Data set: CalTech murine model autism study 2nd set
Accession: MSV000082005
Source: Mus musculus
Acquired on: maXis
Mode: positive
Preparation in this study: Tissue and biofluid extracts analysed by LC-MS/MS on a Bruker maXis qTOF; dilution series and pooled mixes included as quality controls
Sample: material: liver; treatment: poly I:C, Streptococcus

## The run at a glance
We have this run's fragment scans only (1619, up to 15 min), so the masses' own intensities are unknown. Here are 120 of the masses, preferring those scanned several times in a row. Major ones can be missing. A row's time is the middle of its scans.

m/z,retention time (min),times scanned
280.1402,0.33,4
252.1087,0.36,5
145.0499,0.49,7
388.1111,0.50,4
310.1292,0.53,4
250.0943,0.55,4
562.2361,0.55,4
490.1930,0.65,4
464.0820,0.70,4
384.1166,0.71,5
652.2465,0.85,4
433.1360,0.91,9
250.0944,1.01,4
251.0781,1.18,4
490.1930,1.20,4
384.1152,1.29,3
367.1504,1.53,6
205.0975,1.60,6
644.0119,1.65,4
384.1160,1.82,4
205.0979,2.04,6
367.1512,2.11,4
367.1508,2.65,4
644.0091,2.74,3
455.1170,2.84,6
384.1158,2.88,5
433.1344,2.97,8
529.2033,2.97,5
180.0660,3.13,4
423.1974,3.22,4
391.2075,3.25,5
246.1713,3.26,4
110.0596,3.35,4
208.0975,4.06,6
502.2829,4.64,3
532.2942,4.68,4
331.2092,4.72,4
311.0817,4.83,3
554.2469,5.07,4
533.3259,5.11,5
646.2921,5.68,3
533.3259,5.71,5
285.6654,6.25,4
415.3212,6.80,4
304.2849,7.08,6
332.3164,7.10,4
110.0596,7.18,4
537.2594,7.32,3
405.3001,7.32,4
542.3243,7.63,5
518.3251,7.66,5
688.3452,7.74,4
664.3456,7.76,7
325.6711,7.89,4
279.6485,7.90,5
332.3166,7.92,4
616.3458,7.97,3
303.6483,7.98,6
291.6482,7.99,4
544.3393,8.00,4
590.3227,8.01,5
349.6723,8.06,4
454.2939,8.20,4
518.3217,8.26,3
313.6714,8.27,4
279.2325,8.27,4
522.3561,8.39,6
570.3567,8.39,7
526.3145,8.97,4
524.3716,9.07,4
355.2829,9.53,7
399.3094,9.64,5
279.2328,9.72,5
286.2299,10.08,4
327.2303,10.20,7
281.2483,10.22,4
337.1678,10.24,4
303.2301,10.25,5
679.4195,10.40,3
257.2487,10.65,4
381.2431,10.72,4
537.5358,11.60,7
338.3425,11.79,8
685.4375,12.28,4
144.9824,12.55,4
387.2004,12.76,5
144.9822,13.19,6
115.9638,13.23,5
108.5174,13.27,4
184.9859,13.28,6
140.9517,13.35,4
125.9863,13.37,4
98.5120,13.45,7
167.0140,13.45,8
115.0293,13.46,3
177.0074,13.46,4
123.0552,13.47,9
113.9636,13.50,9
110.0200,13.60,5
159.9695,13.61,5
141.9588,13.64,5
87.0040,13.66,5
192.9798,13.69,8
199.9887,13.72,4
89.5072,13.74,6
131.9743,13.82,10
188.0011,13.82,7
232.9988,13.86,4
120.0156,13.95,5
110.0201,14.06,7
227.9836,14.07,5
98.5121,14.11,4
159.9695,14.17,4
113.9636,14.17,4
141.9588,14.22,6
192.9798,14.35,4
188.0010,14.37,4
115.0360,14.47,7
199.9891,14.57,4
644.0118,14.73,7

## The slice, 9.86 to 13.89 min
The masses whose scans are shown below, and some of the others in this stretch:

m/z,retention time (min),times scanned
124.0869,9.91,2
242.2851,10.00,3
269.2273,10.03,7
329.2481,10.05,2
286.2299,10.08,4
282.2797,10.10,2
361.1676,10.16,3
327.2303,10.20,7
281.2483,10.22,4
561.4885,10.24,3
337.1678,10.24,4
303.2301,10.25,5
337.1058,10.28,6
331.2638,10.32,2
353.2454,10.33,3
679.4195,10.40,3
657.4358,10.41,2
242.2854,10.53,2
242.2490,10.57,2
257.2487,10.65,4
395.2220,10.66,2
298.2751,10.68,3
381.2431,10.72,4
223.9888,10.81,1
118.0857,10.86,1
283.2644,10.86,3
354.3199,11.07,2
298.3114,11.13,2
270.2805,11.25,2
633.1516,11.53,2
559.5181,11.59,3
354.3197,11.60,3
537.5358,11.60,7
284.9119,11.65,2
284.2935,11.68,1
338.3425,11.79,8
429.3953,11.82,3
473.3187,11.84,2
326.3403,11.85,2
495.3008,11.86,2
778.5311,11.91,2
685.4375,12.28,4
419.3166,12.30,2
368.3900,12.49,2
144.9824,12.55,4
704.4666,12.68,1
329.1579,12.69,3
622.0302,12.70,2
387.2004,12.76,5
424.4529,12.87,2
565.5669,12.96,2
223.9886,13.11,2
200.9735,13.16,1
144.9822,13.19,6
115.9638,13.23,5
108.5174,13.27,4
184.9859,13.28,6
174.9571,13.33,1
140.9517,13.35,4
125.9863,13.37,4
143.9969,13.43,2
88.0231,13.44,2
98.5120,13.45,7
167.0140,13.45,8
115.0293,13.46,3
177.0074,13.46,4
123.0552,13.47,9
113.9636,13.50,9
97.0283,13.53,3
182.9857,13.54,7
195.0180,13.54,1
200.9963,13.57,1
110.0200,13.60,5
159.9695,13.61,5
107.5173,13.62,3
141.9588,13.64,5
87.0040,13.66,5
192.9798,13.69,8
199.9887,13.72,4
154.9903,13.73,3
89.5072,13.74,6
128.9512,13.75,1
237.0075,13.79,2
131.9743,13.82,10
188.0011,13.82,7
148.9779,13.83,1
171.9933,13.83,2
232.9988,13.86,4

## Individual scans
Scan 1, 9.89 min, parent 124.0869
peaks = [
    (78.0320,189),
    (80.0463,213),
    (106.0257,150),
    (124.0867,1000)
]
Tentative composition C6H10N3+. A better scan would help confirm this.

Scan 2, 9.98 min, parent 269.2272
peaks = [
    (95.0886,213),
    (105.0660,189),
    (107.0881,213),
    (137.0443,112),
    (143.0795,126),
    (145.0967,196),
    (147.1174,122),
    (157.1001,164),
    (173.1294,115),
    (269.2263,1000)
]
Tentative composition C20H29+. A better scan would help confirm this. Much of the strong signal is not assigned to this ion.

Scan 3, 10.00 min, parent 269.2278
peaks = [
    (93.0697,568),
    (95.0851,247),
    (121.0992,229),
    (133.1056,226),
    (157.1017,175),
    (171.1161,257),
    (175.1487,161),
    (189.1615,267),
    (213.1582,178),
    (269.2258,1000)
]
Tentative composition C20H29+. A better scan would help confirm this.

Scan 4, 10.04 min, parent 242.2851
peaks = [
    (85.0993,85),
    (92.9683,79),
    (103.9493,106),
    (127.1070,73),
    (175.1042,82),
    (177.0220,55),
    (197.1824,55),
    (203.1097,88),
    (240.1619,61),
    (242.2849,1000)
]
Composition C16H36N+; not identified further. A better scan would help confirm this.

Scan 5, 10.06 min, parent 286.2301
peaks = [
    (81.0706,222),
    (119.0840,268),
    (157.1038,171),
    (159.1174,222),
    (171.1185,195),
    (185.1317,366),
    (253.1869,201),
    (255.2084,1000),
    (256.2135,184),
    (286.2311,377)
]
Small ions: 159.1174 C12H15+, 81.0706 C6H9+. No formula scored well. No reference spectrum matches.

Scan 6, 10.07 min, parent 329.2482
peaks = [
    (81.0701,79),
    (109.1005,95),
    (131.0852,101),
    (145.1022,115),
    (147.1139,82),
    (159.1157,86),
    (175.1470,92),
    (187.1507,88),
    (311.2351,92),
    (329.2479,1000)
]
Composition C22H33O2+; not identified further. A better scan would help confirm this.

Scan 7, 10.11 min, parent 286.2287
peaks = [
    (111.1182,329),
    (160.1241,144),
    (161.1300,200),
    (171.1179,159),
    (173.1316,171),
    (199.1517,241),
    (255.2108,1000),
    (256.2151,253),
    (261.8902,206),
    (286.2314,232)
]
Small ions: 171.1179 C13H15+. No formula scored well. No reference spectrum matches.

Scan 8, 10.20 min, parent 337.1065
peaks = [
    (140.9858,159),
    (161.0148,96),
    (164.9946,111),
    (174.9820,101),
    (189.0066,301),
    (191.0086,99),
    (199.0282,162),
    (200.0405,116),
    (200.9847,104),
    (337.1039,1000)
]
No formula scored well. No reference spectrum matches.

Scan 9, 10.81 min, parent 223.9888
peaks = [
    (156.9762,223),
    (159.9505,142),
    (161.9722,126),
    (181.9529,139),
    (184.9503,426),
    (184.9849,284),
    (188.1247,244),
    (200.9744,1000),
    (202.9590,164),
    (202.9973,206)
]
No formula scored well. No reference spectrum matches.

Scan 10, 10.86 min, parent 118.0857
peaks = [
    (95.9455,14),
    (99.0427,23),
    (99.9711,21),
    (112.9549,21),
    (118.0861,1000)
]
Tentative composition C5H12NO2+. A better scan would help confirm this.

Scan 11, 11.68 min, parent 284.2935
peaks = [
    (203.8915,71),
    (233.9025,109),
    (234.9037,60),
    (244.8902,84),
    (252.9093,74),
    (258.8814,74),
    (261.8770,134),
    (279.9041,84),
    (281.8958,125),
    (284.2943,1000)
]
Tentative composition C18H38NO+. A better scan would help confirm this.

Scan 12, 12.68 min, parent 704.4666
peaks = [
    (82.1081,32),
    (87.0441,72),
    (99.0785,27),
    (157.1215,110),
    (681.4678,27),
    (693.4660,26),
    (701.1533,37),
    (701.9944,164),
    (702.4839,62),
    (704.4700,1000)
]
Small ions: 87.0441 C4H7O2+. No formula scored well. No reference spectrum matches.

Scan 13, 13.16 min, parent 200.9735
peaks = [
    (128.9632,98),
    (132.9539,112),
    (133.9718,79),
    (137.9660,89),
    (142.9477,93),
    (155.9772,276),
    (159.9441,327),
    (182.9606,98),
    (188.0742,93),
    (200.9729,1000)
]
Reads as inorganic or metal-containing ion. Confidence 0.65.

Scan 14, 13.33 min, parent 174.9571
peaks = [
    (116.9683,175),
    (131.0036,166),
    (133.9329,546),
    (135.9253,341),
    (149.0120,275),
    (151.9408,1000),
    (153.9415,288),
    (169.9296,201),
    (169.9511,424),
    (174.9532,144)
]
Reads as inorganic or metal-containing ion. Confidence 0.80.

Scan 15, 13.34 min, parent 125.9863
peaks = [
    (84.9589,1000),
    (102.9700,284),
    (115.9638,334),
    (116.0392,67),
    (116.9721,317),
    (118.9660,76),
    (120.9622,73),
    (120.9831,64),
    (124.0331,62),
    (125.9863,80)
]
Reads as inorganic or metal-containing ion. Confidence 0.80.

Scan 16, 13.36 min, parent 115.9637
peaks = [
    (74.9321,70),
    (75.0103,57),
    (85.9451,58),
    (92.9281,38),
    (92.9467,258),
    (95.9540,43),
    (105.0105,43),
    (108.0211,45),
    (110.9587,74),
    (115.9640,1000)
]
Reads as inorganic or metal-containing ion. Confidence 0.65.

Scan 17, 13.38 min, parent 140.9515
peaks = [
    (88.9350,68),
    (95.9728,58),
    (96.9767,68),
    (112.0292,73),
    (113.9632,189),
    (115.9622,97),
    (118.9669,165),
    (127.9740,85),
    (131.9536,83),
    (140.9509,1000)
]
Reads as inorganic or metal-containing ion. Confidence 0.65.

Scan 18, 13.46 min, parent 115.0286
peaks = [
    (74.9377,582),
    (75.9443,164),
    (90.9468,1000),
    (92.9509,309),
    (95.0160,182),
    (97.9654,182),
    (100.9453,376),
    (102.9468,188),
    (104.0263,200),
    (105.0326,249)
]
Reads as inorganic or metal-containing ion. A better scan would help confirm this. Confidence 0.77.

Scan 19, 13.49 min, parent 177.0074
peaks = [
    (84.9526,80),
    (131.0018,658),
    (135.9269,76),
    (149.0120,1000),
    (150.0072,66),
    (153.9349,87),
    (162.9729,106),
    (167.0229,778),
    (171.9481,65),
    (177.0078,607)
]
Reads as metal adduct ion. Confidence 0.97.

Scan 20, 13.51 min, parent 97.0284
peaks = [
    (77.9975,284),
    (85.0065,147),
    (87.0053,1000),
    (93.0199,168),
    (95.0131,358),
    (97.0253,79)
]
Tentative composition C5H5O2+. A better scan would help confirm this.

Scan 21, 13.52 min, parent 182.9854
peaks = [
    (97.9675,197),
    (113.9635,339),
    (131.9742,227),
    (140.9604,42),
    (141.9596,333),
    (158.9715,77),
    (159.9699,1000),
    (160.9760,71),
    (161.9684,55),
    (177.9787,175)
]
Reads as inorganic or metal-containing ion. Confidence 0.80.

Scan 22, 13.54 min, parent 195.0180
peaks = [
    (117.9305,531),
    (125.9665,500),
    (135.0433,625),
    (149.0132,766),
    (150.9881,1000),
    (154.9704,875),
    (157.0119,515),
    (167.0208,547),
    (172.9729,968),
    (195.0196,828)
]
Reads as inorganic or metal-containing ion. Confidence 0.65.

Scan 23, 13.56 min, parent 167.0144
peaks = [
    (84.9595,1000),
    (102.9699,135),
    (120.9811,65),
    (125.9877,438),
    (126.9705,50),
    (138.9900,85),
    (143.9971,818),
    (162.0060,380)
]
Reads as inorganic or metal-containing ion. Confidence 0.80.

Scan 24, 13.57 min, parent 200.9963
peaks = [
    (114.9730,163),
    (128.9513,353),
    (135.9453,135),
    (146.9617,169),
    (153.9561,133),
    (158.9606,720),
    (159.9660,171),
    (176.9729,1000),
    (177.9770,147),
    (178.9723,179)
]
Reads as inorganic or metal-containing ion. Confidence 0.80.

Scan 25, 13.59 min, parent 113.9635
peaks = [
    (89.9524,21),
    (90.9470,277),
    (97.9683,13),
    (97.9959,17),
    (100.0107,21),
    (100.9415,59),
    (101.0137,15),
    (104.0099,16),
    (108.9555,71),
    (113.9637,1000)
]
Reads as inorganic or metal-containing ion. A better scan would help confirm this. Confidence 0.78.

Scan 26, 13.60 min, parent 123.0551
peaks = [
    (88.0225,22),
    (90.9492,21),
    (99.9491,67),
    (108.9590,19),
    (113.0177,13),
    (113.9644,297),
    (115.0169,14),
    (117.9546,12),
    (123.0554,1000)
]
Tentative composition C6H7N2O+.

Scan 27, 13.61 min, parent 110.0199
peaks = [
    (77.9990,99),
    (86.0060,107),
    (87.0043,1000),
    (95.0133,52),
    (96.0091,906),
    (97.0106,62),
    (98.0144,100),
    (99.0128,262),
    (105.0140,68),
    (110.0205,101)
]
Reads as inorganic or metal-containing ion. A better scan would help confirm this. Confidence 0.79.

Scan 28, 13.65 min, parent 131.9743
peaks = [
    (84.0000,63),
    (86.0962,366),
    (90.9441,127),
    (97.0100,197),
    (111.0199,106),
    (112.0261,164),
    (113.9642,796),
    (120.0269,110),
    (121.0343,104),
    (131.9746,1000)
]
Probably not a sample metabolite as such: iron adduct ion, FeC2H6NO2+. Confidence 0.96.

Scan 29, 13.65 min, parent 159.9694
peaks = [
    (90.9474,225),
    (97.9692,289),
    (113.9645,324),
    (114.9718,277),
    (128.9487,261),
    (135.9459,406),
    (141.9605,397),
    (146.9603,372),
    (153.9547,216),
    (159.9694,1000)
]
Reads as inorganic or metal-containing ion. Confidence 0.80.

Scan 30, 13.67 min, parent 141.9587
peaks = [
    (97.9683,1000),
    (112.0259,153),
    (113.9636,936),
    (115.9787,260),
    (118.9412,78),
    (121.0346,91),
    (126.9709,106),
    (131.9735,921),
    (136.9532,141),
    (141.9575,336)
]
Reads as inorganic or metal-containing ion. Confidence 0.80.

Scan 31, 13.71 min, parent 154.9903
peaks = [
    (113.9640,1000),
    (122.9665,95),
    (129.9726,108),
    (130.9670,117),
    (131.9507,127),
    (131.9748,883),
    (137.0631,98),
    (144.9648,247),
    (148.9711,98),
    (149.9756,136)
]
Reads as inorganic or metal-containing ion. Confidence 0.65.

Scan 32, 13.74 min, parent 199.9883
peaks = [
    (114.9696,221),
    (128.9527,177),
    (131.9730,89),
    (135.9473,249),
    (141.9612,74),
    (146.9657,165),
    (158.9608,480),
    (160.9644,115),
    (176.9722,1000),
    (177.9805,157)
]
Reads as inorganic or metal-containing ion. Confidence 0.65.

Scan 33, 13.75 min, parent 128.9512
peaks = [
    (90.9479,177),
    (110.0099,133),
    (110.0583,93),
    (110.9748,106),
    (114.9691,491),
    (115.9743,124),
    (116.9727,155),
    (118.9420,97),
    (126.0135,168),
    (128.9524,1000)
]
Reads as inorganic or metal-containing ion. Confidence 0.65.

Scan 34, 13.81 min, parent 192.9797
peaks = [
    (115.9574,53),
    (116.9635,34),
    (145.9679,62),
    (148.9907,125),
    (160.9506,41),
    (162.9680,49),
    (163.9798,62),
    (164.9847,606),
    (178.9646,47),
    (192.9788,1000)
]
Reads as inorganic or metal-containing ion. Confidence 0.80.

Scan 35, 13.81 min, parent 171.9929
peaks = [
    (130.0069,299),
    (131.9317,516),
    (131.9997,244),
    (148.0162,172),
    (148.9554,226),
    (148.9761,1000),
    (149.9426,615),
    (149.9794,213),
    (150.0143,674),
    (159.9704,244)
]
Reads as inorganic or metal-containing ion. Confidence 0.65.

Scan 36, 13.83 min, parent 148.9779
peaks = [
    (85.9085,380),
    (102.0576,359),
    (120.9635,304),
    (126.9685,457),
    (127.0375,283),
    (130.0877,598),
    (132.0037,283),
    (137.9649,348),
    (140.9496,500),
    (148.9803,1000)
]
Reads as inorganic or metal-containing ion. Confidence 0.65.

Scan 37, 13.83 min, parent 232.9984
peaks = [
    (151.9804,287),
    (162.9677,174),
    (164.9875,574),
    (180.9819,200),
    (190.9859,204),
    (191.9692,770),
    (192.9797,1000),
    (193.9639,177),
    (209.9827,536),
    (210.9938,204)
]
Reads as inorganic or metal-containing ion. Confidence 0.65.

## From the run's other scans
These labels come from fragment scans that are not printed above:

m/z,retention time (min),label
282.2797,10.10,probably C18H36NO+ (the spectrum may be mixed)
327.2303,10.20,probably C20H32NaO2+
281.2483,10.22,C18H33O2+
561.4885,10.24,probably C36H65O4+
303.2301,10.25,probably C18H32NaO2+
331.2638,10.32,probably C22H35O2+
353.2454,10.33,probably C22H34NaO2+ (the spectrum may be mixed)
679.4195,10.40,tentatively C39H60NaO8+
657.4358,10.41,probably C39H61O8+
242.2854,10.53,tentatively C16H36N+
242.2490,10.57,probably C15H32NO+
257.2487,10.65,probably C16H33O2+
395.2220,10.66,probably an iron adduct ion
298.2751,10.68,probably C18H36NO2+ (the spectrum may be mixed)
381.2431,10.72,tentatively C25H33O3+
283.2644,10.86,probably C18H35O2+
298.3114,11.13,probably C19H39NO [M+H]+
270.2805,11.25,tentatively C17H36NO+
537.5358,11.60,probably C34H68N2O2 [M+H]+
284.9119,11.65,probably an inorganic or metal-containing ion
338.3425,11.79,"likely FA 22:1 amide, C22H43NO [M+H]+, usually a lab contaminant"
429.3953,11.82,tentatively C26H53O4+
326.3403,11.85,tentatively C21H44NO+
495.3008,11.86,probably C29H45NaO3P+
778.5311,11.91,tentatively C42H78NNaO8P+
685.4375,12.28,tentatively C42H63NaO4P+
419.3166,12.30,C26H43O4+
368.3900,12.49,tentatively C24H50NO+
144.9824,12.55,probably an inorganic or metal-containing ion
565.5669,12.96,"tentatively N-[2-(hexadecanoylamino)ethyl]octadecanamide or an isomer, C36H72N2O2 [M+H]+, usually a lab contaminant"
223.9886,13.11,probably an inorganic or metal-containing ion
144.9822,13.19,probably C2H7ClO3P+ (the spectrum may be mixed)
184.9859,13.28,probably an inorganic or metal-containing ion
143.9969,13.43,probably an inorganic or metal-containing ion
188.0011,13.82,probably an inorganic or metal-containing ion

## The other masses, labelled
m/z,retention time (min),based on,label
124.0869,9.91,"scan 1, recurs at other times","tentatively C6H10N3+ (perhaps background, or a peak's tail)"
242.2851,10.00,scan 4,probably C16H36N+
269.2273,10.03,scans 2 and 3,tentatively C20H29+ (the spectrum may be mixed)
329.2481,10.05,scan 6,probably C22H33O2+
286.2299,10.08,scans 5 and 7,unknown
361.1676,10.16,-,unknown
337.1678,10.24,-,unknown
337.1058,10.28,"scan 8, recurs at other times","unknown (perhaps background, or a peak's tail)"
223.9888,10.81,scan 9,unknown
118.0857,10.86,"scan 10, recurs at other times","tentatively C5H12NO2+ (perhaps background, or a peak's tail)"
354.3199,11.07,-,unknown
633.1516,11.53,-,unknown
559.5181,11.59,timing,probably [M+Na]+ of the molecule that gives 537.5358 (C34H68N2O2)
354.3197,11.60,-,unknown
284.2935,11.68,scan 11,tentatively C18H38NO+
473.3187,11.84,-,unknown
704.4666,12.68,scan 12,unknown
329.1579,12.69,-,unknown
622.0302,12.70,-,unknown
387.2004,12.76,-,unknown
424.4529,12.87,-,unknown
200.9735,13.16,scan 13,probably an inorganic or metal-containing ion
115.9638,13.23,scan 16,probably an inorganic or metal-containing ion
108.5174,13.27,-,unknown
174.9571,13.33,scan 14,probably an inorganic or metal-containing ion
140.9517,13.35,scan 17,probably an inorganic or metal-containing ion
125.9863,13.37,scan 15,probably an inorganic or metal-containing ion
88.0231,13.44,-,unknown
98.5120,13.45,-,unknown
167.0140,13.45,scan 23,probably an inorganic or metal-containing ion
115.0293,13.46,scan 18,probably an inorganic or metal-containing ion
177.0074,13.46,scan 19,probably a metal adduct ion
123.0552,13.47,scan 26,tentatively C6H7N2O+
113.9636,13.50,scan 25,probably an inorganic or metal-containing ion
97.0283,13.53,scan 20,tentatively C5H5O2+
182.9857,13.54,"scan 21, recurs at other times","probably an inorganic or metal-containing ion (perhaps background, or a peak's tail)"
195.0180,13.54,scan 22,probably an inorganic or metal-containing ion
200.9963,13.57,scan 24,probably an inorganic or metal-containing ion
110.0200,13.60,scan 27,probably an inorganic or metal-containing ion
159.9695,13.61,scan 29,probably an inorganic or metal-containing ion
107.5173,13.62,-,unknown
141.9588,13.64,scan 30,probably an inorganic or metal-containing ion
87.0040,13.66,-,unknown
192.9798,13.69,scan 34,probably an inorganic or metal-containing ion
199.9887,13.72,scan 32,probably an inorganic or metal-containing ion
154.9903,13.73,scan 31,probably an inorganic or metal-containing ion
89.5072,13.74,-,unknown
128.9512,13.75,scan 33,probably an inorganic or metal-containing ion
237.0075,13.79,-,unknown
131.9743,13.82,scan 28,probably an iron adduct ion
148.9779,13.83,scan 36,probably an inorganic or metal-containing ion
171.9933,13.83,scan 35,probably an inorganic or metal-containing ion
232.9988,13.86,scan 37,probably an inorganic or metal-containing ion

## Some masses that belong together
- At 11.60 min, 2 masses probably come from one molecule, C34H68N2O2: 537.5358 [M+H]+ and 559.5181 [M+Na]+.